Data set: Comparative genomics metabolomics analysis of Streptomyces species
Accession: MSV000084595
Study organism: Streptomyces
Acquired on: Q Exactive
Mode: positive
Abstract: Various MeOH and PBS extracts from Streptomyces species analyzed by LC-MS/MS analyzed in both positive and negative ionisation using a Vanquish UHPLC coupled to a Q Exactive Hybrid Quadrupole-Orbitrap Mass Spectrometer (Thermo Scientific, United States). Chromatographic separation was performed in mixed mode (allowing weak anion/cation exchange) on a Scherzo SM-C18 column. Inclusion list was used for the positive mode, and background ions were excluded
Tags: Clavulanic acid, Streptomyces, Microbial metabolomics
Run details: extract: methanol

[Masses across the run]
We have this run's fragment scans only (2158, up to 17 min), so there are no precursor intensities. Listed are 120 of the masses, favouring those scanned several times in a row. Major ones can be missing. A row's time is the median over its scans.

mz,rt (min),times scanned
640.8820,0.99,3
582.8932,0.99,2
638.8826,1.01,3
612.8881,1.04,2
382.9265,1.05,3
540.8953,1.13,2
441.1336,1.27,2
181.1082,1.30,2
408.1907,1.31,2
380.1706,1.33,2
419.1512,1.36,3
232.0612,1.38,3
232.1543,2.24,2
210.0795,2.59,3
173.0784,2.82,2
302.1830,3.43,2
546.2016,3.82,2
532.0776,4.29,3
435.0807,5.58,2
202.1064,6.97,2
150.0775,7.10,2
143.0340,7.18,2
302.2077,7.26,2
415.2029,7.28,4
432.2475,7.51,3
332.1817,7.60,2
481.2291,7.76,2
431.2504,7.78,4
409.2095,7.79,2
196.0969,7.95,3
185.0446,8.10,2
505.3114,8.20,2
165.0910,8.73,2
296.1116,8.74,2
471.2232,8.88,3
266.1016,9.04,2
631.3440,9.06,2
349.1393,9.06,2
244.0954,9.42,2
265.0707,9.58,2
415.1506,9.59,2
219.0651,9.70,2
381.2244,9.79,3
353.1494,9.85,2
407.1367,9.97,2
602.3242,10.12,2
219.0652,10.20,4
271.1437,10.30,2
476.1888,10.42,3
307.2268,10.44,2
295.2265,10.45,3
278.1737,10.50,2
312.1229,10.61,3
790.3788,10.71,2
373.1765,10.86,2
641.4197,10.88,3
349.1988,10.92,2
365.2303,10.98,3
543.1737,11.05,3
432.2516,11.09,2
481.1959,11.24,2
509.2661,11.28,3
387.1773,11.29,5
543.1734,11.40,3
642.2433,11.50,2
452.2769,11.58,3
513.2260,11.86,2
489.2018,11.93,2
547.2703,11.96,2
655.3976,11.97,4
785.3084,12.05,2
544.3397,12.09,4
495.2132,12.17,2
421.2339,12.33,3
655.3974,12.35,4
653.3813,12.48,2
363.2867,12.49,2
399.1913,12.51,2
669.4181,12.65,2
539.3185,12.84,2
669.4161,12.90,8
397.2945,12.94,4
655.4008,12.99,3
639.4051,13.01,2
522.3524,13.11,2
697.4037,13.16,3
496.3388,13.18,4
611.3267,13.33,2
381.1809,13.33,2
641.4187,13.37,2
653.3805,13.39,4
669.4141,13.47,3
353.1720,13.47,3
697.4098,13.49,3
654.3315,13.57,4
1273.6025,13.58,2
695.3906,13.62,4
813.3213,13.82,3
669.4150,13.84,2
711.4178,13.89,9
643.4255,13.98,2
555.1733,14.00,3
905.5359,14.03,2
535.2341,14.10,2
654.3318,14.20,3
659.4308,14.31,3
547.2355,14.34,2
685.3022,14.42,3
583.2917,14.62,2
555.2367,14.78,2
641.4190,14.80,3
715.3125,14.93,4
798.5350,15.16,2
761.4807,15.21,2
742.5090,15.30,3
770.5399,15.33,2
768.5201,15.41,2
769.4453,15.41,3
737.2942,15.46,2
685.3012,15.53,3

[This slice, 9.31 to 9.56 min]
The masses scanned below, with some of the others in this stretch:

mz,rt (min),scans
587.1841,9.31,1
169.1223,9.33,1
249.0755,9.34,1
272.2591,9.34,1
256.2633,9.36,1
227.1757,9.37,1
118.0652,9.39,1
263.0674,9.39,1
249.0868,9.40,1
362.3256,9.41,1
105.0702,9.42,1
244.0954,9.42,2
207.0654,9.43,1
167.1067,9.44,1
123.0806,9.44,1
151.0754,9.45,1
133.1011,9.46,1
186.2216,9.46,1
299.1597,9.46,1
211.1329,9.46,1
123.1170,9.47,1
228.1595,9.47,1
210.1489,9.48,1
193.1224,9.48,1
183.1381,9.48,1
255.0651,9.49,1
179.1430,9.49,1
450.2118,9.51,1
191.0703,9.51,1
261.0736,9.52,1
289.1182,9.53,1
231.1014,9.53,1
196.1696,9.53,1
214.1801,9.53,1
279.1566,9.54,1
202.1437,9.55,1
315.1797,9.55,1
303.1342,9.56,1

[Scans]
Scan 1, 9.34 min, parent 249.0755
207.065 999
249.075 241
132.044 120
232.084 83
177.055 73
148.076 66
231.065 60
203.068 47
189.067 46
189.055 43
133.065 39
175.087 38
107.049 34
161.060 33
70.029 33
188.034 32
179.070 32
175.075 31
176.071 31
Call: C13H13O5+; most likely C13H12O5 as [M+H]+. No structure assigned.
Peaks:
- 177.055 C10H9O3+ (C3H4O2 lost)
- 189.055 C11H9O3+ (C2H4O2 lost)
- 207.065 C11H11O4+ (C2H2O lost)
- 249.075 precursor

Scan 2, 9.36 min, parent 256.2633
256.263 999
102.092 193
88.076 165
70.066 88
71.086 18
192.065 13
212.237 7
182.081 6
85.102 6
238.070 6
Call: Tentatively 4-Dodecylmorpholine, CCCCCCCCCCCCN1CCOCC1 or a related isomer (C16H33NO, [M+H]+). Likely class: Organonitrogen compounds.
Peaks:
- 70.066 C4H8N+
- 71.086 C5H11+
- 88.076 C4H10NO+
- 102.092 C5H12NO+
- 256.263 precursor

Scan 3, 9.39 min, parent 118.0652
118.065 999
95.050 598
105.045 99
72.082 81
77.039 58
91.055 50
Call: Ion formula C8H8N+; adduct and structure open. A better scan would help confirm this.

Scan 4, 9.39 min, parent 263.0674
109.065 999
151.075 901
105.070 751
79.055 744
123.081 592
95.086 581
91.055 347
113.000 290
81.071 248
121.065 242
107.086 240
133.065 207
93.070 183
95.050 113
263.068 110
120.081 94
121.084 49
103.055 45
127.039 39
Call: Ion formula probably C10H16O6P+.
Candidates for C10H15O6P [M+H]+, with the chance of each:
- COP1(=O)OCC2COC(=O)C2=C(C(C)C)O1: 0.13
- CCCC1=C2C(=O)OCC2COP(=O)(OC)O1: 0.03
- not listed: 0.84
Peaks:
- 79.055 C6H7+
- 81.071 C6H9+
- 91.055 C7H7+
- 93.070 C7H9+
- 95.050 C6H7O+
- 95.086 C7H11+
- 103.055 C8H7+
- 105.070 C8H9+
- 107.086 C8H11+
- 109.065 C7H9O+
- 113.000 CH6O4P+
- 121.065 C8H9O+
- 123.081 C8H11O+
- 133.065 C9H9O+
- 151.075 C9H11O2+
- 263.068 precursor

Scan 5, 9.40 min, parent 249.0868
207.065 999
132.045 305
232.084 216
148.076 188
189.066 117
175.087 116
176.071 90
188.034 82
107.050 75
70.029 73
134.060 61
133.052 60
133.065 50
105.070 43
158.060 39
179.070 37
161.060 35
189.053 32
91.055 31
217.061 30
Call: C12H13N2O4+; most likely C12H12N2O4 as [M+H]+. No structure assigned.
Peaks:
- 70.029 C3H4NO+
- 105.070 C8H9+
- 107.050 C7H7O+
- 132.045 C8H6NO+
- 133.065 C9H9O+
- 134.060 C8H8NO+
- 148.076 C9H10NO+
- 175.087 C10H11N2O+ (C2H2O3 lost)
- 176.071 C10H10NO2+ (C2H3NO2 lost)
- 188.034 C10H6NO3+ (C2H7NO lost)
- 189.066 C10H9N2O2+ (C2H4O2 lost)
- 207.065 C11H11O4+ (CH2N2 lost)
- 232.084 C12H12N2O3+•

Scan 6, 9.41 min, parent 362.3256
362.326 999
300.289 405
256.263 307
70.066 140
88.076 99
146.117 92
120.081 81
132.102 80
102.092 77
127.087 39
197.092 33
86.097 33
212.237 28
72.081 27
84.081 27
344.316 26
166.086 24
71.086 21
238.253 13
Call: Ion formula C20H44NO4+; adduct and structure open. Likely class: Organonitrogen compounds.
Peaks:
- 70.066 C4H8N+
- 71.086 C5H11+
- 72.081 C4H10N+
- 84.081 C5H10N+
- 86.097 C5H12N+
- 88.076 C4H10NO+
- 102.092 C5H12NO+
- 120.081 C8H10N+
- 132.102 C6H14NO2+
- 146.117 C7H16NO2+
- 212.237 C14H30N+
- 256.263 C16H34NO+
- 362.326 precursor

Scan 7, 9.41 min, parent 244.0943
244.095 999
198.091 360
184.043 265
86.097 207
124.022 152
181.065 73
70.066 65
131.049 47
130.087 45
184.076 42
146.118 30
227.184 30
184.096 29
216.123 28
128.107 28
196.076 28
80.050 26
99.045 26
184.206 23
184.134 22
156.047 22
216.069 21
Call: Fragments with one fitting formula: 146.118 C7H16NO2+, 130.087 C6H12NO2+, 99.045 C5H7O2+, 86.097 C5H12N+. No formula scored well. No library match.

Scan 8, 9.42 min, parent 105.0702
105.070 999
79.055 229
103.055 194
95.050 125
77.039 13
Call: Ion formula C8H9+; adduct and structure open.

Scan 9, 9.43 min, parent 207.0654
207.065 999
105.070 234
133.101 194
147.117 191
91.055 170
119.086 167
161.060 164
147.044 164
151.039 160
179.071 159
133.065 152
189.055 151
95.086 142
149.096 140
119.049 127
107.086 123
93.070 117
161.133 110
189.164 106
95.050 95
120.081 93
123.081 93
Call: Neutral losses: CO to 179.071, CH2O2 to 161.060, C2H4O2 to 147.044, C2H2O3 to 133.065. Fragments with one fitting formula: 151.039 C8H7O3+, 119.086 C9H11+, 105.070 C8H9+, 95.050 C6H7O+, 93.070 C7H9+, 91.055 C7H7+. No formula scored well. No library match.

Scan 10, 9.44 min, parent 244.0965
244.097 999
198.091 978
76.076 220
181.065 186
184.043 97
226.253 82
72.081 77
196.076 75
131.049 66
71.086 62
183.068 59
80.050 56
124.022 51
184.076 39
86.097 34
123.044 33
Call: Formula C14H13NO3 ([M+H]+), rings plus double bonds: 9. No structure assigned.
Peaks:
- 80.050 C5H6N+
- 131.049 C9H7O+
- 181.065 C13H9O+ (CH5NO2 lost)
- 196.076 C13H10NO+ (CH4O2 lost)
- 198.091 C13H12NO+ (CH2O2 lost)
- 244.097 precursor

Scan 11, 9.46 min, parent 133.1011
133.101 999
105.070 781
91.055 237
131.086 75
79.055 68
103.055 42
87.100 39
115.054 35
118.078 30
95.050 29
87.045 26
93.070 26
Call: Ion formula C10H13+; adduct and structure open. Likely class: Benzene and substituted derivatives.
Peaks:
- 79.055 C6H7+ (C4H6 lost)
- 91.055 C7H7+ (C3H6 lost)
- 103.055 C8H7+ (C2H6 lost)
- 105.070 C8H9+ (C2H4 lost)
- 133.101 precursor

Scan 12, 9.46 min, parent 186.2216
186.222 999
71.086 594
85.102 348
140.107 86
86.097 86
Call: Ion formula C12H28N+; adduct and structure open. Likely class: Organonitrogen compounds.
Peaks:
- 71.086 C5H11+
- 85.102 C6H13+
- 86.097 C5H12N+
- 186.222 precursor

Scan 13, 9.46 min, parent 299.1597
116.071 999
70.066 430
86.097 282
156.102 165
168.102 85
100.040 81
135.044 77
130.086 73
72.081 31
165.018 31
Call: Tentatively CCC(C)C(NC(=O)C1CO1)C(=O)N1CCCC1C(=O)O or a related isomer (C14H22N2O5, [M+H]+). Likely class: Carboxylic acids and derivatives.
Candidates for C14H22N2O5 [M+H]+, with the chance of each:
- CCC(C)C(NC(=O)C1CO1)C(=O)N1CCCC1C(=O)O: 0.16
- CCC(C)C(NC(=O)C(C)=O)C(=O)N1CCCC1C(=O)O (in silico): 0.03
- not listed: 0.81
Peaks:
- 70.066 C4H8N+
- 86.097 C5H12N+
- 100.040 C4H6NO2+
- 116.071 C5H10NO2+
- 130.086 C6H12NO2+
- 135.044 C8H7O2+
- 156.102 C8H14NO2+
- 168.102 C9H14NO2+

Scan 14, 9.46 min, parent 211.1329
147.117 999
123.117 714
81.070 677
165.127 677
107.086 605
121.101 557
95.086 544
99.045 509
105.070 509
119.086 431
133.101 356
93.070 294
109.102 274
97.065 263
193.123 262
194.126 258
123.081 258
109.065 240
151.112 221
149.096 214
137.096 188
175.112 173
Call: Ion formula C12H19O3+; adduct and structure open.
Peaks:
- 81.070 C6H9+
- 93.070 C7H9+
- 95.086 C7H11+
- 97.065 C6H9O+
- 99.045 C5H7O2+
- 105.070 C8H9+
- 107.086 C8H11+
- 109.065 C7H9O+
- 109.102 C8H13+
- 119.086 C9H11+ (C3H8O3 lost)
- 121.101 C9H13+ (C3H6O3 lost)
- 123.081 C8H11O+ (C4H8O2 lost)
- 123.117 C9H15+ (C3H4O3 lost)
- 133.101 C10H13+ (C2H6O3 lost)
- 137.096 C9H13O+ (C3H6O2 lost)
- 147.117 C11H15+ (CH2O2 + H2O lost)
- 149.096 C10H13O+ (C2H6O2 lost)
- 151.112 C10H15O+ (C2H4O2 lost)
- 165.127 C11H17O+ (CH2O2 lost)
- 175.112 C12H15O+ (2 H2O lost)
- 193.123 C12H17O2+ (H2O lost)

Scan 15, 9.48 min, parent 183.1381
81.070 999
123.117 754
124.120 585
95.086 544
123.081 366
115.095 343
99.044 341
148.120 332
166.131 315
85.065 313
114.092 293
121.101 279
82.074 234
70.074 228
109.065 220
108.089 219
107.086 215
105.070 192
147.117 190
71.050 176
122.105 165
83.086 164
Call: C11H19O2+; most likely C11H18O2 as [M+H]+. No structure assigned.
Peaks:
- 71.050 C4H7O+
- 81.070 C6H9+
- 83.086 C6H11+
- 85.065 C5H9O+ (C6H10O lost)
- 95.086 C7H11+ (C4H8O2 lost)
- 99.044 C5H7O2+ (C6H12 lost)
- 105.070 C8H9+
- 107.086 C8H11+ (C3H8O2 lost)
- 109.065 C7H9O+ (C4H10O lost)
- 121.101 C9H13+ (C2H6O2 lost)
- 123.081 C8H11O+ (C3H8O lost)
- 123.117 C9H15+ (C2H4O2 lost)
- 147.117 C11H15+ (2 H2O lost)

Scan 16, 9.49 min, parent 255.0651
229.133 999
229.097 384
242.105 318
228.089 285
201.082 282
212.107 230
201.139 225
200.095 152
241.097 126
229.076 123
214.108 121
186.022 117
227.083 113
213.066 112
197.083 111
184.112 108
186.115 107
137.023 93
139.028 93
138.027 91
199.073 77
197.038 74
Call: Ion formula probably C15H11O4+. Some main peaks are unassigned, so the spectrum may be mixed.

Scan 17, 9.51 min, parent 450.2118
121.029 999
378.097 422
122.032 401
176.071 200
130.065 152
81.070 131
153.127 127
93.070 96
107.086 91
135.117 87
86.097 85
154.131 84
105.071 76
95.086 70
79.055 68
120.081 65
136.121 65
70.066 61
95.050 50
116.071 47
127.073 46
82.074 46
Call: Fragments with one fitting formula: 130.065 C9H8N+, 120.081 C8H10N+, 107.086 C8H11+, 105.071 C8H9+, 95.086 C7H11+, 95.050 C6H7O+, 93.070 C7H9+, 86.097 C5H12N+, 81.070 C6H9+, 79.055 C6H7+. No formula scored well. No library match.

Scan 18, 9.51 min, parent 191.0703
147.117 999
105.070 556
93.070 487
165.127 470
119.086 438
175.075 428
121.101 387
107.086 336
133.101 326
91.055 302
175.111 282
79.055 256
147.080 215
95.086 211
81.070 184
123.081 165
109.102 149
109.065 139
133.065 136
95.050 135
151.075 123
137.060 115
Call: Ion formula C11H11O3+; adduct and structure open.

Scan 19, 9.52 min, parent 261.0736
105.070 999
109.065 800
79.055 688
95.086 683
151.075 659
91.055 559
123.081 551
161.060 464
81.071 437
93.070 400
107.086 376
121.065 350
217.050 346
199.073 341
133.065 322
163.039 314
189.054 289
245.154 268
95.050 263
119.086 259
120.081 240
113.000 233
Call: Fragments with one fitting formula: 133.065 C9H9O+, 123.081 C8H11O+, 121.065 C8H9O+, 119.086 C9H11+, 109.065 C7H9O+, 107.086 C8H11+, 105.070 C8H9+, 95.086 C7H11+, 95.050 C6H7O+, 93.070 C7H9+, 91.055 C7H7+, 81.071 C6H9+, 79.055 C6H7+. No formula scored well. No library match.

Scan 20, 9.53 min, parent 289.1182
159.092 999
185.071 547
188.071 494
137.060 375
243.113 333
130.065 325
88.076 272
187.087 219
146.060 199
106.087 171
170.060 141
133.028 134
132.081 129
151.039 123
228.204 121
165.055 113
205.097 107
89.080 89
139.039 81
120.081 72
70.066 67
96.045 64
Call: Likely 3-(1H-indol-3-yl)-2-(3-oxobutanoylamino)propanoic acid, CC(=O)CC(=O)NC(Cc1c[nH]c2ccccc12)C(=O)O (C15H16N2O4, [M+H]+). Likely class: Carboxylic acids and derivatives.
Candidates for C15H16N2O4 [M+H]+, with the chance of each:
- 3-(1H-indol-3-yl)-2-(3-oxobutanoylamino)propanoic acid, CC(=O)CC(=O)NC(Cc1c[nH]c2ccccc12)C(=O)O: 0.70
- not listed: 0.30
Peaks:
- 70.066 C4H8N+
- 88.076 C4H10NO+
- 96.045 C5H6NO+
- 120.081 C8H10N+
- 130.065 C9H8N+ indolylmethyl (quinolinium)
- 132.081 C9H10N+ from *Cc1c[nH]c2ccccc12
- 133.028 C8H5O2+
- 137.060 C8H9O2+
- 139.039 C7H7O3+
- 146.060 C9H8NO+
- 151.039 C8H7O3+
- 159.092 C10H11N2+ tryptophan immonium
- 165.055 C9H9O3+
- 170.060 C11H8NO+
- 185.071 C11H9N2O+
- 187.087 C11H11N2O+
- 188.071 C11H10NO2+ from *C(Cc1c[nH]c2ccccc12)C(=O)O
- 205.097 C11H13N2O2+ from *NC(Cc1c[nH]c2ccccc12)C(=O)O
- 243.113 C14H15N2O2+ (CH2O2 lost)

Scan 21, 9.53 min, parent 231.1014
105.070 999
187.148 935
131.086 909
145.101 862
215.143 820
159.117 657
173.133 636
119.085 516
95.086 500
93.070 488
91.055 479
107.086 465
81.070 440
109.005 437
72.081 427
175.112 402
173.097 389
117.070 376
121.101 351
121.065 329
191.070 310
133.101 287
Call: Neutral losses: C3H2O3 to 145.101. Fragments with one fitting formula: 159.117 C12H15+, 145.101 C11H13+, 133.101 C10H13+, 131.086 C10H11+, 121.101 C9H13+, 121.065 C8H9O+, 117.070 C9H9+, 107.086 C8H11+, 105.070 C8H9+, 95.086 C7H11+, 93.070 C7H9+, 91.055 C7H7+, 81.070 C6H9+. No formula scored well. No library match.

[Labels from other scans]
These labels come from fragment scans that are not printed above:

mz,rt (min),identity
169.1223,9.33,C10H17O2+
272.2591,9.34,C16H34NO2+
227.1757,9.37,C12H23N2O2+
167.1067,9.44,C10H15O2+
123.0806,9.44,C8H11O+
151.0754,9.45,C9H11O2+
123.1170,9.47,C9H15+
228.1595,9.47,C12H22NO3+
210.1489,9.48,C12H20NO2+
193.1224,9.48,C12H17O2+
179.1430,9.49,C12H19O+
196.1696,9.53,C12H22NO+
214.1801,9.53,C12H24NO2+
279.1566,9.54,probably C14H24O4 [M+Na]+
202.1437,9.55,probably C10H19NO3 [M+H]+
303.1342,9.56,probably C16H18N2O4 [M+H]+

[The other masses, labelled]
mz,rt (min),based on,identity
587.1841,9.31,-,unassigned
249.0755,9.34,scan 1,probably C13H12O5 [M+H]+
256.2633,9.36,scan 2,"tentatively 4-Dodecylmorpholine or an isomer, C16H33NO [M+H]+, usually a lab contaminant"
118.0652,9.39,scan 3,probably C8H8N+
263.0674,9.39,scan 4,tentatively C10H16O6P+
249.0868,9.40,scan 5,probably C12H12N2O4 [M+H]+
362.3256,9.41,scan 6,C20H44NO4+
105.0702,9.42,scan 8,probably C8H9+
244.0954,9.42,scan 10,probably C14H13NO3 [M+H]+
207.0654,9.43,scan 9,unassigned
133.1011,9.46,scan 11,C10H13+
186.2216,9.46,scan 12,C12H28N+
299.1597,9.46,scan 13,"tentatively CCC(C)C(NC(=O)C1CO1)C(=O)N1CCCC1C(=O)O or an isomer, C14H22N2O5 [M+H]+"
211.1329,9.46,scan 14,C12H19O3+
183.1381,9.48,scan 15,probably C11H18O2 [M+H]+
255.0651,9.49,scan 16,tentatively C15H11O4+ (the spectrum may be mixed)
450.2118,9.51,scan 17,unassigned
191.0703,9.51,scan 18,probably C11H11O3+
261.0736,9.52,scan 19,unassigned
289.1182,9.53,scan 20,"likely 3-(1H-indol-3-yl)-2-(3-oxobutanoylamino)propanoic acid, C15H16N2O4 [M+H]+"
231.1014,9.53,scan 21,unassigned
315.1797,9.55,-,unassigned